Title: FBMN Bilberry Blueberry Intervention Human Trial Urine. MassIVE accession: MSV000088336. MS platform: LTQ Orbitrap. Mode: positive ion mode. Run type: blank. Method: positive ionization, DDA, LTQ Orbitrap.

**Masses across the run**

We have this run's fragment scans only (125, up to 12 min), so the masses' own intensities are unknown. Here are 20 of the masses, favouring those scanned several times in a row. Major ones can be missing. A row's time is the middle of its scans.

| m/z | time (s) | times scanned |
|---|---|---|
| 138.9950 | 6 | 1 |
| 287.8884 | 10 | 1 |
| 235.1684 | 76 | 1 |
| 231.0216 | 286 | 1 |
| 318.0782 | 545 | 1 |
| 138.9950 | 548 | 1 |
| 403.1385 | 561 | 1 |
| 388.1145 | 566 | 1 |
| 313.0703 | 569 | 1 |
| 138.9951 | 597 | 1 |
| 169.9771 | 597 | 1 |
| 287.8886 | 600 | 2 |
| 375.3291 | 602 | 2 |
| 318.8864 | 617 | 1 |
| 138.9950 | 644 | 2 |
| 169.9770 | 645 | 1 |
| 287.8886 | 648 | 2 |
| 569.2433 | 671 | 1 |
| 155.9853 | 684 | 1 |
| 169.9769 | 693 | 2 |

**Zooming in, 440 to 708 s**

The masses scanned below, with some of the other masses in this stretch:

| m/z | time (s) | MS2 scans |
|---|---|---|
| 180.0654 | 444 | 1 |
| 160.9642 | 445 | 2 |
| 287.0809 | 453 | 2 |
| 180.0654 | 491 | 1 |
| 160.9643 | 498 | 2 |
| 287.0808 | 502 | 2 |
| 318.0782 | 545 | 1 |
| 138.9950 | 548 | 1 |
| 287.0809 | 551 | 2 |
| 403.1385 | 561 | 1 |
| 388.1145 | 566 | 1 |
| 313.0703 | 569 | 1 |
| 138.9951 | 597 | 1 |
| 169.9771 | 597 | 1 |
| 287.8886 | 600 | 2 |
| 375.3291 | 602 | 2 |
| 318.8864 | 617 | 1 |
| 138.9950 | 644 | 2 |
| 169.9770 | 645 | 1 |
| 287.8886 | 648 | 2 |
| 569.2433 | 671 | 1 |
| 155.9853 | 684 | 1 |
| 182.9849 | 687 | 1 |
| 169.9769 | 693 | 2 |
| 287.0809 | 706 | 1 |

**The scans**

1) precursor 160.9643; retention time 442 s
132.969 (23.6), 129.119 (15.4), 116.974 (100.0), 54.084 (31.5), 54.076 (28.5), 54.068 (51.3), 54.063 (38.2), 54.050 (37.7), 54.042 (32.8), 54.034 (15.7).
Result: Neutral losses: CO to 132.969, CO2 to 116.974.

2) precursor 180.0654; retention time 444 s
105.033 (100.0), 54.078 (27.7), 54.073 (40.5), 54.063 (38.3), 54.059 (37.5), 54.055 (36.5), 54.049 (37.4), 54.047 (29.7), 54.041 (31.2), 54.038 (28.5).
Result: The ion is C9H10NO3+. This scan alone may not settle the call. Much of the strong signal is not assigned to this ion.

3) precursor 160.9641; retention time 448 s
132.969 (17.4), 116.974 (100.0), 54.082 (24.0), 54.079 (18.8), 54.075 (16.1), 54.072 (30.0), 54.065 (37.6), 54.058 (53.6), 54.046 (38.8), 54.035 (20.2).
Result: Neutral losses: CO to 132.969, CO2 to 116.974.

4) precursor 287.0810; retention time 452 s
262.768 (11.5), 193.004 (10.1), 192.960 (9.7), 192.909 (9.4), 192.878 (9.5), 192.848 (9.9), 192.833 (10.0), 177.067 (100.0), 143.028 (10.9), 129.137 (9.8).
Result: Ion formula probably C9H21O6P2+. This scan alone may not settle the call.
Candidates for C9H20O6P2 [M+H]+, with the chance of each: 24% CCC1(COP(C)(=O)OC)COP(C)(=O)OC1; 76% something else

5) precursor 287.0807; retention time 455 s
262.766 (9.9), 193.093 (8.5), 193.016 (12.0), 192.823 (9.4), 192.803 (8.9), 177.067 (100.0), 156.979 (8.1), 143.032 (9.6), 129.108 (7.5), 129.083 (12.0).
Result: Ion formula probably C9H21O6P2+. This scan alone may not settle the call.
Candidates for C9H20O6P2 [M+H]+, with the chance of each: 24% CCC1(COP(C)(=O)OC)COP(C)(=O)OC1; 76% something else

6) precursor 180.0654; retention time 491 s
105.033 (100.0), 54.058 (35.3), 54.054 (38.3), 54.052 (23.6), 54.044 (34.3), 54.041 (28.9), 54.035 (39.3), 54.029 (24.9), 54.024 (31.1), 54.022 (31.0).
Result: The ion is C9H10NO3+. This scan alone may not settle the call. Much of the strong signal is not assigned to this ion.

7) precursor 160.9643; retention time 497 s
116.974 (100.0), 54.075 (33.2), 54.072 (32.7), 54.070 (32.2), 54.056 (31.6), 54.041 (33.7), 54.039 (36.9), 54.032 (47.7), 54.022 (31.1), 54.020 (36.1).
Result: Neutral losses: CO2 to 116.974.

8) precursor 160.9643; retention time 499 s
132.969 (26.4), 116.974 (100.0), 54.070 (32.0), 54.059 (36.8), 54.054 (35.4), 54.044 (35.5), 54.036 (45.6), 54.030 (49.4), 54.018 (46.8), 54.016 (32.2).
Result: Neutral losses: CO to 132.969, CO2 to 116.974.

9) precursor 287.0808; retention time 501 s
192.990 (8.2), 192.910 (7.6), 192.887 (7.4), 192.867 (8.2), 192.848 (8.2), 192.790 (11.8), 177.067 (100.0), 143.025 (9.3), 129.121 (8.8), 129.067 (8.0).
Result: C9H21O6P2+; most likely C9H20O6P2 as [M+H]+. No structure assigned. This scan alone may not settle the call.
Candidates for C9H20O6P2 [M+H]+, with the chance of each: 24% CCC1(COP(C)(=O)OC)COP(C)(=O)OC1; 76% something else

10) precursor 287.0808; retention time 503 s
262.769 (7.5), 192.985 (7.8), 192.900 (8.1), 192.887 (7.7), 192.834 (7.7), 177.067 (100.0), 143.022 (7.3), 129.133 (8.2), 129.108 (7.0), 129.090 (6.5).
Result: Ion formula probably C9H21O6P2+.
Candidates for C9H20O6P2 [M+H]+, with the chance of each: 43% CCC1(COP(C)(=O)OC)COP(C)(=O)OC1; 57% something else

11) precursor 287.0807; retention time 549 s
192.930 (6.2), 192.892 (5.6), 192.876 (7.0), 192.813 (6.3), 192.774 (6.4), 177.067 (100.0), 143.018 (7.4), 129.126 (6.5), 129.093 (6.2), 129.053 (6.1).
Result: [M+H]+ of C9H20O6P2; best candidate, uncertain: CCC1(COP(C)(=O)OC)COP(C)(=O)OC1. This scan alone may not settle the call.
Candidates for C9H20O6P2 [M+H]+, with the chance of each: 62% CCC1(COP(C)(=O)OC)COP(C)(=O)OC1; 38% something else

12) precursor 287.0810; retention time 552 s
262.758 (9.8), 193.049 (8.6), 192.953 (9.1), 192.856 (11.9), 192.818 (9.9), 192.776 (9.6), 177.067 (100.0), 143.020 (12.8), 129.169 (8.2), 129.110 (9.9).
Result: [M+H]+ of C9H20O6P2; best candidate, uncertain: CCC1(COP(C)(=O)OC)COP(C)(=O)OC1. This scan alone may not settle the call.
Candidates for C9H20O6P2 [M+H]+, with the chance of each: 62% CCC1(COP(C)(=O)OC)COP(C)(=O)OC1; 38% something else

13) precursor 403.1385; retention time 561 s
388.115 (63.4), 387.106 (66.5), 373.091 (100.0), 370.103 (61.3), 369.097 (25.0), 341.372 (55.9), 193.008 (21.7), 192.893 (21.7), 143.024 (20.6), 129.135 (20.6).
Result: C21H23O8+; most likely C21H22O8 as [M+H]+. No structure assigned. Class: Flavonoids.
Candidates for C21H22O8 [M+H]+, with the chance of each: 22% Hexamethylquercetagetin, COc1ccc(-c2oc3cc(OC)c(OC)c(OC)c3c(=O)c2OC)cc1OC; 6% Nobiletin, COc1ccc(-c2cc(=O)c3c(OC)c(OC)c(OC)c(OC)c3o2)cc1OC; 5% 3,5,7,2',4',5'-Hexamethoxyflavone, COc1cc(OC)c2c(=O)c(OC)c(-c3cc(OC)c(OC)cc3OC)oc2c1; 4% COc1ccc(OC)c(-c2cc(=O)c3c(OC)c(OC)c(OC)c(OC)c3o2)c1; 63% something else

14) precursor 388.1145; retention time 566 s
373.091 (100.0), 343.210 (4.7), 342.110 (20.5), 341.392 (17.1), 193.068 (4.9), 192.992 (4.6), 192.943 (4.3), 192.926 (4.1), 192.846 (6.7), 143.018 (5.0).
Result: Candidate ion formulas, none certain: C16H23NO8P+, score 0.12. Neutral losses: CH2O2 to 342.110.

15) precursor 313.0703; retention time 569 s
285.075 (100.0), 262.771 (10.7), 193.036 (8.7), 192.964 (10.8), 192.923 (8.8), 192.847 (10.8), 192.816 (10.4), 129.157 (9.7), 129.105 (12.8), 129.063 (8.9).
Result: C17H13O6+; most likely C17H12O6 as [M+H]+. No structure assigned.
Candidates for C17H12O6 [M+H]+, with the chance of each: 26% Aflatoxin b1, COc1cc2c(c3oc(=O)c4c(c13)CCC4=O)C1C=COC1O2; 74% something else

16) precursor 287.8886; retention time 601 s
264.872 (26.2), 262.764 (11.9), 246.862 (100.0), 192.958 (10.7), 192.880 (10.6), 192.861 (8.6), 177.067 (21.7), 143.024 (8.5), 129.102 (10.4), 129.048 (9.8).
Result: Reads as inorganic or metal-containing ion.

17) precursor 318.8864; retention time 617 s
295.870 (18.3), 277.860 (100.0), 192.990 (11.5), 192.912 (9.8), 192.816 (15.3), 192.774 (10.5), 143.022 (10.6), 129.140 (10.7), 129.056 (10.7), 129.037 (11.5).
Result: No annotation.

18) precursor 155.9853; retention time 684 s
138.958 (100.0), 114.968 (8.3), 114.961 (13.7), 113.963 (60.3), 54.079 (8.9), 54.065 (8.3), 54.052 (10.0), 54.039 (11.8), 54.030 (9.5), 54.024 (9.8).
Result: Neutral losses: NH3 to 138.958.

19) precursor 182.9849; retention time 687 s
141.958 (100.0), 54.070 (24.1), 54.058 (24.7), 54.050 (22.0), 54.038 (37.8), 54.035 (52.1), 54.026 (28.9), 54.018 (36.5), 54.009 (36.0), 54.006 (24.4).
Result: No confident match or formula.

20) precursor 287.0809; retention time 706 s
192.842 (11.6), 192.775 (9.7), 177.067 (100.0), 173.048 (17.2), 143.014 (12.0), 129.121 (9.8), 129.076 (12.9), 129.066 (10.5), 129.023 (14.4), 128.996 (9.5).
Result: Ion formula probably C9H21O6P2+.
Candidates for C9H20O6P2 [M+H]+, with the chance of each: 38% CCC1(COP(C)(=O)OC)COP(C)(=O)OC1; 62% something else

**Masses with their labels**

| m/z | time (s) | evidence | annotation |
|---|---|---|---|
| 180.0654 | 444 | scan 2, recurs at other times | probably C9H10NO3+ (the spectrum may be mixed) (perhaps background, or a peak's tail) |
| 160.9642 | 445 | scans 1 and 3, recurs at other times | not assigned (perhaps background, or a peak's tail) |
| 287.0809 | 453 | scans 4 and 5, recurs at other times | tentatively C9H21O6P2+ (perhaps background, or a peak's tail) |
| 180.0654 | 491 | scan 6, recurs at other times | probably C9H10NO3+ (the spectrum may be mixed) (perhaps background, or a peak's tail) |
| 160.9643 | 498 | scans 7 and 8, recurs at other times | not assigned (perhaps background, or a peak's tail) |
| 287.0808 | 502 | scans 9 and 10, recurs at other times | probably C9H20O6P2 [M+H]+ (perhaps background, or a peak's tail) |
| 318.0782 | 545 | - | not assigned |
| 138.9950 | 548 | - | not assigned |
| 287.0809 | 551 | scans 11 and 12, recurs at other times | tentatively CCC1(COP(C)(=O)OC)COP(C)(=O)OC1, C9H20O6P2 [M+H]+, usually a lab contaminant (perhaps background, or a peak's tail) |
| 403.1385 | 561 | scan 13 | probably C21H22O8 [M+H]+ |
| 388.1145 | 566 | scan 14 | not assigned |
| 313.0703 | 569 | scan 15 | probably C17H12O6 [M+H]+ |
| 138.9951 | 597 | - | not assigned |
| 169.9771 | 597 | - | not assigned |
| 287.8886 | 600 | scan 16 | probably an inorganic or metal-containing ion |
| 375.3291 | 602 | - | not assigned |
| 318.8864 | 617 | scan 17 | not assigned |
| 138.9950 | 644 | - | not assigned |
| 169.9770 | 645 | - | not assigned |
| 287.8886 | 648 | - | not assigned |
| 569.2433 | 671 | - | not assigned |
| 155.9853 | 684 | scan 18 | not assigned |
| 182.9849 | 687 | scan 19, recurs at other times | not assigned (perhaps background, or a peak's tail) |
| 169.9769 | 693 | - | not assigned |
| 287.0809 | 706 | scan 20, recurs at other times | tentatively C9H21O6P2+ (perhaps background, or a peak's tail) |